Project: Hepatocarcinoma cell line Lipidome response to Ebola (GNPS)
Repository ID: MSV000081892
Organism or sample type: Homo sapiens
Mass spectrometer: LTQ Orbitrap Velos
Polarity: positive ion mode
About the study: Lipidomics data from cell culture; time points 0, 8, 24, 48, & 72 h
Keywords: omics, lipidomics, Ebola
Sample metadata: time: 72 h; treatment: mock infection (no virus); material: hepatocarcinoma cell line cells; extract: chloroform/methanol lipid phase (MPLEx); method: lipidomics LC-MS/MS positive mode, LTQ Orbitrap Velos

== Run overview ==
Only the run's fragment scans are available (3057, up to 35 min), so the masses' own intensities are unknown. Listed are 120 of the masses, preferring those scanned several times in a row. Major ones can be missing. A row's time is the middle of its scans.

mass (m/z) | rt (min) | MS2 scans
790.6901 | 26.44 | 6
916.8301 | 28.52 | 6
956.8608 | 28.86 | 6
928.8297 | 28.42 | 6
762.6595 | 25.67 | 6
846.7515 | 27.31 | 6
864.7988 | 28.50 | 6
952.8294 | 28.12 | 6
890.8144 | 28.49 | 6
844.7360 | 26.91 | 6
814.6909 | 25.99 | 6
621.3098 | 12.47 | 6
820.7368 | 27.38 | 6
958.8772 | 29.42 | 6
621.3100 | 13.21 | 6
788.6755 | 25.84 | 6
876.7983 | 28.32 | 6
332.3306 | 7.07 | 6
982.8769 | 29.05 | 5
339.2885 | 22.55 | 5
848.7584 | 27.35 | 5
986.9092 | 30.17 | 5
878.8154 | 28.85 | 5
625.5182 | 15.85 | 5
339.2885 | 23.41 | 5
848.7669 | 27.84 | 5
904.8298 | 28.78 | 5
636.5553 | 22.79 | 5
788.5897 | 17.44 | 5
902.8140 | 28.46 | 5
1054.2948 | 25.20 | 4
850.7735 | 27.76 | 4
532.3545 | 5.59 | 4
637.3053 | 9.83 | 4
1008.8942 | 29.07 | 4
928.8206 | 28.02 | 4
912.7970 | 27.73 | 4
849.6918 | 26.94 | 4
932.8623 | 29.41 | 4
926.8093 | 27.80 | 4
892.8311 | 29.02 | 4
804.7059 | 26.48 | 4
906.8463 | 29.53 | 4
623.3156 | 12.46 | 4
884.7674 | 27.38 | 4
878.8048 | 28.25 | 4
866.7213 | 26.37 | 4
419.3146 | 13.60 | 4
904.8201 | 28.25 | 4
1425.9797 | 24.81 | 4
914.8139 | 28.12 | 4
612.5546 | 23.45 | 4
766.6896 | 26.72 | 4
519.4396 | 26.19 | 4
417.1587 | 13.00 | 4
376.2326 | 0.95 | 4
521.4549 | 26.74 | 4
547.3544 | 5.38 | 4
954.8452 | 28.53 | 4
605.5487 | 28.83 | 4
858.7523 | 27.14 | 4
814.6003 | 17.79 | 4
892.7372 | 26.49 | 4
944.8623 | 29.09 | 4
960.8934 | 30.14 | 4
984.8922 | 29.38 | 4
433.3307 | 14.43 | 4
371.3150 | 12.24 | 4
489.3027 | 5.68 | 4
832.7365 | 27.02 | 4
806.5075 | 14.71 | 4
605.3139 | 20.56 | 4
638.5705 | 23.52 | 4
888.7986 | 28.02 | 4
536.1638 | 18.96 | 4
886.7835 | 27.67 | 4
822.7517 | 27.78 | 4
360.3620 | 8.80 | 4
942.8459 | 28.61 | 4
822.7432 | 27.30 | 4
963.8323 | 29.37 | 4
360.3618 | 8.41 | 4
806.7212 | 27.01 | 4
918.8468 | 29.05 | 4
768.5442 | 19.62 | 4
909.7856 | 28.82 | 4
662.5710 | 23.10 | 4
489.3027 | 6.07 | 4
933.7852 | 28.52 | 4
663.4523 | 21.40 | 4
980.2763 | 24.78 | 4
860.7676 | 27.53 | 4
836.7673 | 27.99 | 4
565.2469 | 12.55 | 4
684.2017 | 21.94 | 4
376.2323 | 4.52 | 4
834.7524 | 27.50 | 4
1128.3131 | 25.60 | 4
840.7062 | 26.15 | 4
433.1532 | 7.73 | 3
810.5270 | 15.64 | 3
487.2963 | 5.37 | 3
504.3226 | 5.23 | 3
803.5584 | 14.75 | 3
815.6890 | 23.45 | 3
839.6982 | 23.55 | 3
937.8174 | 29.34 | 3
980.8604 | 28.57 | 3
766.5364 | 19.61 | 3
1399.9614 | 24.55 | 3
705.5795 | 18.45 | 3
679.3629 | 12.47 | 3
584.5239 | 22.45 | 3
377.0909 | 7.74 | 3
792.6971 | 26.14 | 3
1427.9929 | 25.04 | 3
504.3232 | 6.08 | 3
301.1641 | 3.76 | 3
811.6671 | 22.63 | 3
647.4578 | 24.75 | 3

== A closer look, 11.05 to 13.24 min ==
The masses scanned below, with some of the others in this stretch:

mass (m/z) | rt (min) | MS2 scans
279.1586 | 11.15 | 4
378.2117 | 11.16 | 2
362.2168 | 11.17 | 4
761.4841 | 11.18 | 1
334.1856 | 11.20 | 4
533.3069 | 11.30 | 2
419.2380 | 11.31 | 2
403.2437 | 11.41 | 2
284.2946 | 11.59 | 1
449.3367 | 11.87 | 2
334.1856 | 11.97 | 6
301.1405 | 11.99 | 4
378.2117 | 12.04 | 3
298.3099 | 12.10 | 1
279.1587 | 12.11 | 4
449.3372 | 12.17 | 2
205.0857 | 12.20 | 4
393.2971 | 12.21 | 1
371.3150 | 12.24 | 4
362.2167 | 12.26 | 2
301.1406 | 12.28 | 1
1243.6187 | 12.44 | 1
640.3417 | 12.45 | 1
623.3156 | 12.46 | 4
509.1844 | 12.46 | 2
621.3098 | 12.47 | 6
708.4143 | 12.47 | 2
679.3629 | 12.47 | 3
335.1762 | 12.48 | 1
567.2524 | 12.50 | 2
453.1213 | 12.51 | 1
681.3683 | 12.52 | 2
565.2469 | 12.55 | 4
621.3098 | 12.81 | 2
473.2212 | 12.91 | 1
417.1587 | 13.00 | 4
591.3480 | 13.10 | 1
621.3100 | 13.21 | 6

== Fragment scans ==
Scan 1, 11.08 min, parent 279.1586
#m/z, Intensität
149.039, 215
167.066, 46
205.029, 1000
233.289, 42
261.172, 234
Composition C16H23O4+; not identified further. A better scan would help confirm this. Some main peaks are unassigned, so the spectrum may be mixed.

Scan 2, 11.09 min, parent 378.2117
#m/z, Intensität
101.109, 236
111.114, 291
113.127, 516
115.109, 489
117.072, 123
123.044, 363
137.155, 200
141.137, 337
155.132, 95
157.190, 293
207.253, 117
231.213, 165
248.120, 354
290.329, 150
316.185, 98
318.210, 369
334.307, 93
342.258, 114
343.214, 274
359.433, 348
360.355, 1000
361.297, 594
Low-mass fragments fit 123.044 C7H7O2+.

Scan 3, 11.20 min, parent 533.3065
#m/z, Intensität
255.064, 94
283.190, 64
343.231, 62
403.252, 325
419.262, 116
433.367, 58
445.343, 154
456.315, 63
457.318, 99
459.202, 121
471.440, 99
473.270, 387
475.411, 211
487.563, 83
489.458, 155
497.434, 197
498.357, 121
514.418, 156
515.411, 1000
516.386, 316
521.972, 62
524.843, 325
Best ion formula, uncertain: C28H46NaO8+. A better scan would help confirm this. Some main peaks are unassigned, so the spectrum may be mixed.

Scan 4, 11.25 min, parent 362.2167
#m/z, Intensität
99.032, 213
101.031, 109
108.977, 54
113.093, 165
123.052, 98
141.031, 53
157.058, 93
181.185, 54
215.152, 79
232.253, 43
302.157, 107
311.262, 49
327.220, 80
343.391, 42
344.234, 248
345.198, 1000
Composition C17H32NO7+; not identified further. A better scan would help confirm this. Some main peaks are unassigned, so the spectrum may be mixed.

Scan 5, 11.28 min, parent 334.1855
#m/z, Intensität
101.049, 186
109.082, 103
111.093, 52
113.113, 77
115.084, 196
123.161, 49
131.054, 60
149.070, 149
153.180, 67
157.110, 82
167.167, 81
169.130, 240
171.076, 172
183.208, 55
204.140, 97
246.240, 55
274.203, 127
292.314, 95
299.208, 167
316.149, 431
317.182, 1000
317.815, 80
Best ion formula, uncertain: C15H28NO7+. A better scan would help confirm this.

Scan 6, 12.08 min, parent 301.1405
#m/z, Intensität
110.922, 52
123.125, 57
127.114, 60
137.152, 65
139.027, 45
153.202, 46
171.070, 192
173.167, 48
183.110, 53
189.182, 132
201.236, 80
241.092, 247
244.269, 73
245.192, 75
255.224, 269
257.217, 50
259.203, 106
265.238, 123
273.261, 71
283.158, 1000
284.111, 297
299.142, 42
Composition C16H22NaO4+; not identified further. A better scan would help confirm this. Some main peaks are unassigned, so the spectrum may be mixed.

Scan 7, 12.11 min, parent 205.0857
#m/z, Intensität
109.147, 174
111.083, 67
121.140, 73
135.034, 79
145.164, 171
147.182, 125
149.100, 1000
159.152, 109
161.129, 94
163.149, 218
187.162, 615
Best ion formula, uncertain: C12H13O3+. A better scan would help confirm this. Some main peaks are unassigned, so the spectrum may be mixed.

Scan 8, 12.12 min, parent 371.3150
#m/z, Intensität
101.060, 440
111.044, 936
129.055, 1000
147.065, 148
[M+H]+ of C22H42O4, probably Di(2-ethylhexyl) adipate, CCCCC(CC)COC(=O)CCCCC(=O)OCC(CC)CCCC. (p = 0.76). Class: Fatty Acyls.
Chance of each structure for C22H42O4 [M+H]+: Di(2-ethylhexyl) adipate, CCCCC(CC)COC(=O)CCCCC(=O)OCC(CC)CCCC: 0.76; Dioctyl adipate, CCCCCCCCOC(=O)CCCCC(=O)OCCCCCCCC: 0.07; other: 0.17
Peak assignments: 147.065 C6H11O4+; 129.055 C6H9O3+; 111.044 C6H7O2+; 101.060 C5H9O2+

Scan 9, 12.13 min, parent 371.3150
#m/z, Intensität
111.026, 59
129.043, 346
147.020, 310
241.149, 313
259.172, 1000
Composition C22H43O4+; not identified further. A better scan would help confirm this. Some main peaks are unassigned, so the spectrum may be mixed.

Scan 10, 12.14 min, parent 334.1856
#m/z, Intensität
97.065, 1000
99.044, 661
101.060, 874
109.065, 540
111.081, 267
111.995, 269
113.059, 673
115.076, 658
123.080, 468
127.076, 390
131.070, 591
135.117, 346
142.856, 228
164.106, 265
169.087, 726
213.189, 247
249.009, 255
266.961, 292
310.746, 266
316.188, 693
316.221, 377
Best ion formula, uncertain: C15H28NO7+. This spectrum alone may not be enough to confirm it. (p = 0.81).
Peak assignments: 169.087 C9H13O3+; 164.106 C10H14NO+; 135.117 C10H15+; 131.070 C6H11O3+; 127.076 C7H11O2+; 123.080 C8H11O+; 115.076 C6H11O2+; 113.059 C6H9O2+; 111.081 C7H11O+; 109.065 C7H9O+; 101.060 C5H9O2+; 99.044 C5H7O2+; 97.065 C6H9O+

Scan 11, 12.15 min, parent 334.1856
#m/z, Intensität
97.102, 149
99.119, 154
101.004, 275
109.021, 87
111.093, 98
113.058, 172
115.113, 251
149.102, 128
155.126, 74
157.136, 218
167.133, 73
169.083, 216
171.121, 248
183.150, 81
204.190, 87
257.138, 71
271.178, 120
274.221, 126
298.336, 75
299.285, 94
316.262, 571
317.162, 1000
Unknown.

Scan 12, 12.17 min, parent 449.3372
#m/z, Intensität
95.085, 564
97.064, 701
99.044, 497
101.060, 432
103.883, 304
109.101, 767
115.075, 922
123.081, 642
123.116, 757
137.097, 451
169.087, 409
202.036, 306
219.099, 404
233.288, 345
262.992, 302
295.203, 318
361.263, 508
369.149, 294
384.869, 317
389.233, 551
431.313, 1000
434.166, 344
Best ion formula, uncertain: C26H45N2O4+. A better scan would help confirm this. (p = 0.85).
Peak assignments: 361.263 C25H33N2+; 137.097 C9H13O+; 123.116 C9H15+; 123.081 C8H11O+; 115.075 C6H11O2+; 109.101 C8H13+; 101.060 C5H9O2+; 99.044 C5H7O2+; 97.064 C6H9O+; 95.085 C7H11+

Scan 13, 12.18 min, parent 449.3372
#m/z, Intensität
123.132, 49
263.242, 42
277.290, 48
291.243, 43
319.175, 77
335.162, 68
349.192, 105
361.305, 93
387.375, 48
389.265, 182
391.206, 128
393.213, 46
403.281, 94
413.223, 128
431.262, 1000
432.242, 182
Best ion formula, uncertain: C26H45N2O4+. A better scan would help confirm this. Some main peaks are unassigned, so the spectrum may be mixed.

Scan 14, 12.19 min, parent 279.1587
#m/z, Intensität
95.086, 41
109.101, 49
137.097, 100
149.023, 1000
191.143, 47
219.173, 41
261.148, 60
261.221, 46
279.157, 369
C16H23O4+; most likely C16H22O4 as [M+H]+. No structure assigned. (p = 0.94).
Peak assignments: 279.157 C16H23O4+ (precursor); 261.148 C16H21O3+ (loss of H2O); 191.143 C13H19O+ (loss of C3H4O3); 149.023 C8H5O3+; 137.097 C9H13O+; 109.101 C8H13+; 95.086 C7H11+

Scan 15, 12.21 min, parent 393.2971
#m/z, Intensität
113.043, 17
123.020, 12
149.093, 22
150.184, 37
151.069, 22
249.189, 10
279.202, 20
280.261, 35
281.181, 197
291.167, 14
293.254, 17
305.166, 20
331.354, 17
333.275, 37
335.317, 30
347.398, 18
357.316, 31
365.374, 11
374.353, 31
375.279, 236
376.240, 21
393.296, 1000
Appears at about the same time as scan 8, and the two masses fit one molecule, C22H42O4, as [M+H]+ there and [M+Na]+ here. The ion is then C22H42NaO4+.

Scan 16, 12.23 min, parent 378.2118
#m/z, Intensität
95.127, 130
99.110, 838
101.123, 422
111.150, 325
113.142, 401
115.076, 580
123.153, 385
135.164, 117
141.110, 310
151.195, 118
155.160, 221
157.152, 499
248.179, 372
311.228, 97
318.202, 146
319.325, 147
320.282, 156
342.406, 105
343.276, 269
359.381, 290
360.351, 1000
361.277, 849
Low-mass fragments fit 115.076 C6H11O2+.

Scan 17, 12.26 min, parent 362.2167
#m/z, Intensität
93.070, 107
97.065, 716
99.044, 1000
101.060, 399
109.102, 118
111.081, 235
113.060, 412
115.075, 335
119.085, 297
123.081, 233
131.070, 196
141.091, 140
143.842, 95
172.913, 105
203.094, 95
C17H32NO7+; most likely C17H28O7 as [M+NH4]+. No structure assigned. (p = 0.78).
Peak assignments: 141.091 C8H13O2+; 131.070 C6H11O3+; 123.081 C8H11O+; 119.085 C9H11+; 115.075 C6H11O2+; 113.060 C6H9O2+; 111.081 C7H11O+; 109.102 C8H13+; 101.060 C5H9O2+; 99.044 C5H7O2+; 97.065 C6H9O+; 93.070 C7H9+

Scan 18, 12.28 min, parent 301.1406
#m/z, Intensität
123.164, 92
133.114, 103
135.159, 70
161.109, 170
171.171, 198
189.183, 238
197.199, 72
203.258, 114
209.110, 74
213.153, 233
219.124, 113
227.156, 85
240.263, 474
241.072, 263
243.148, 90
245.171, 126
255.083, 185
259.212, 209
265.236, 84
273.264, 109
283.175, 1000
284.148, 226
Best ion formula, uncertain: C16H22NaO4+. A better scan would help confirm this. Some main peaks are unassigned, so the spectrum may be mixed.

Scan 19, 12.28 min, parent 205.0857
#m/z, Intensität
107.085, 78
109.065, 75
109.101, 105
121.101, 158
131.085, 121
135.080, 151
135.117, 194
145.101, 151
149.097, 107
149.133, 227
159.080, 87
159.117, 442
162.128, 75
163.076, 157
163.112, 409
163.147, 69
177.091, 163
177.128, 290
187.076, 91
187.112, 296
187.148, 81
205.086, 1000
Best ion formula, uncertain: C12H13O3+. A better scan would help confirm this.

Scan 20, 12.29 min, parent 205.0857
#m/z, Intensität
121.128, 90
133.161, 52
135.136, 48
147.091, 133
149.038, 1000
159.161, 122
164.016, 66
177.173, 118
Best ion formula, uncertain: C12H13O3+.

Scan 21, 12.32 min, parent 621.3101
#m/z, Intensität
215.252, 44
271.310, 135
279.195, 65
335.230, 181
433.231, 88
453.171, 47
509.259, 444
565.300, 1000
Composition C33H51O7P2+; not identified further. A better scan would help confirm this. Some main peaks are unassigned, so the spectrum may be mixed.

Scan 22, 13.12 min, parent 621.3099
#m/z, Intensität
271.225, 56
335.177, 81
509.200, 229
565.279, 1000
Composition C33H51O7P2+; not identified further. A better scan would help confirm this.

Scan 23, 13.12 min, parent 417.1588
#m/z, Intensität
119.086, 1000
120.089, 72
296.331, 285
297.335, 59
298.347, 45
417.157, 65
Best ion formula, uncertain: C19H31O6P2+. A better scan would help confirm this. (p = 0.73).
Chance of each structure for C19H30O6P2 [M+H]+: CC(C)(C)c1ccc(OP2OCC3(COP(O)OC3)CO2)c(C(C)(C)C)c1: 0.36; other: 0.64
Peak assignments: 417.157 C19H31O6P2+ (precursor); 119.086 C9H11+

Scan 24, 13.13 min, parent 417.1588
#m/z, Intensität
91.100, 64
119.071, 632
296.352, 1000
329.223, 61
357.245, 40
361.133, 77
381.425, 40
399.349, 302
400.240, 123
Best ion formula, uncertain: C19H31O6P2+. A better scan would help confirm this.

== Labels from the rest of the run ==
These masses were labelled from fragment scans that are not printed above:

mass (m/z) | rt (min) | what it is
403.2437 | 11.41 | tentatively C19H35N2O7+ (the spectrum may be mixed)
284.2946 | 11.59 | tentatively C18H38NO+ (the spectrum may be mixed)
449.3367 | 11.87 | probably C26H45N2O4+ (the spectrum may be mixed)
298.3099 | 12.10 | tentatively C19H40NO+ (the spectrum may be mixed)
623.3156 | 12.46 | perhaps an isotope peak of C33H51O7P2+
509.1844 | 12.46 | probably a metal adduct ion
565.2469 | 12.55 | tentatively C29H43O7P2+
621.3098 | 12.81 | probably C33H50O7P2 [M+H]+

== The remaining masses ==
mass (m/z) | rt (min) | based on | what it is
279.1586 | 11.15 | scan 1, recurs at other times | probably C16H23O4+ (the spectrum may be mixed) (perhaps background, or a peak's tail)
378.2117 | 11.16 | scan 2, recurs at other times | unlabelled (perhaps background, or a peak's tail)
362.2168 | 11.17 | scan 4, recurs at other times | probably C17H32NO7+ (the spectrum may be mixed) (perhaps background, or a peak's tail)
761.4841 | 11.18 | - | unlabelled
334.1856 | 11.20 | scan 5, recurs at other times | tentatively C15H28NO7+ (perhaps background, or a peak's tail)
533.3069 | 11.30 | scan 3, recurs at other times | tentatively C28H46NaO8+ (the spectrum may be mixed) (perhaps background, or a peak's tail)
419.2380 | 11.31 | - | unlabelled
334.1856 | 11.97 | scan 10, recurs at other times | tentatively C15H28NO7+ (perhaps background, or a peak's tail)
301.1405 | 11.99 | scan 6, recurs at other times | probably C16H22NaO4+ (the spectrum may be mixed) (perhaps background, or a peak's tail)
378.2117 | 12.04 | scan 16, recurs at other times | unlabelled (perhaps background, or a peak's tail)
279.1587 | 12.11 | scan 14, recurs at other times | probably C16H22O4 [M+H]+ (perhaps background, or a peak's tail)
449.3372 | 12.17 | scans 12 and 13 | tentatively C26H45N2O4+
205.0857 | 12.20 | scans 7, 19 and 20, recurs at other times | tentatively C12H13O3+ (the spectrum may be mixed) (perhaps background, or a peak's tail)
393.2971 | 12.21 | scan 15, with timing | probably [M+Na]+ of the molecule that gives 371.3150 (likely Di(2-ethylhexyl) adipate), usually a lab contaminant
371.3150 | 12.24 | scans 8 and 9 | likely Di(2-ethylhexyl) adipate, C22H42O4 [M+H]+, usually a lab contaminant
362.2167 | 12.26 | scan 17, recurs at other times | probably C17H28O7 [M+NH4]+ (perhaps background, or a peak's tail)
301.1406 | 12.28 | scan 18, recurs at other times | tentatively C16H22NaO4+ (the spectrum may be mixed) (perhaps background, or a peak's tail)
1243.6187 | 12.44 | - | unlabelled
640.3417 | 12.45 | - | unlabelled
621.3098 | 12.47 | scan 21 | probably C33H51O7P2+ (the spectrum may be mixed)
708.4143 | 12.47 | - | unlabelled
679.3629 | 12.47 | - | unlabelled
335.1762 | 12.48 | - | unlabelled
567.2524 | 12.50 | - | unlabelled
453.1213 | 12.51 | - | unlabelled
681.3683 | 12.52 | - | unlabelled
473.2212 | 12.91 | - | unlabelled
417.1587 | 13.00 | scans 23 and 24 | tentatively C19H31O6P2+
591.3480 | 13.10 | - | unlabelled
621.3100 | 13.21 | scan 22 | probably C33H51O7P2+

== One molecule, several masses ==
- At 12.24 min, 2 masses probably come from one molecule, likely Di(2-ethylhexyl) adipate (C22H42O4), usually a lab contaminant: 371.3150 [M+H]+ and 393.2971 [M+Na]+.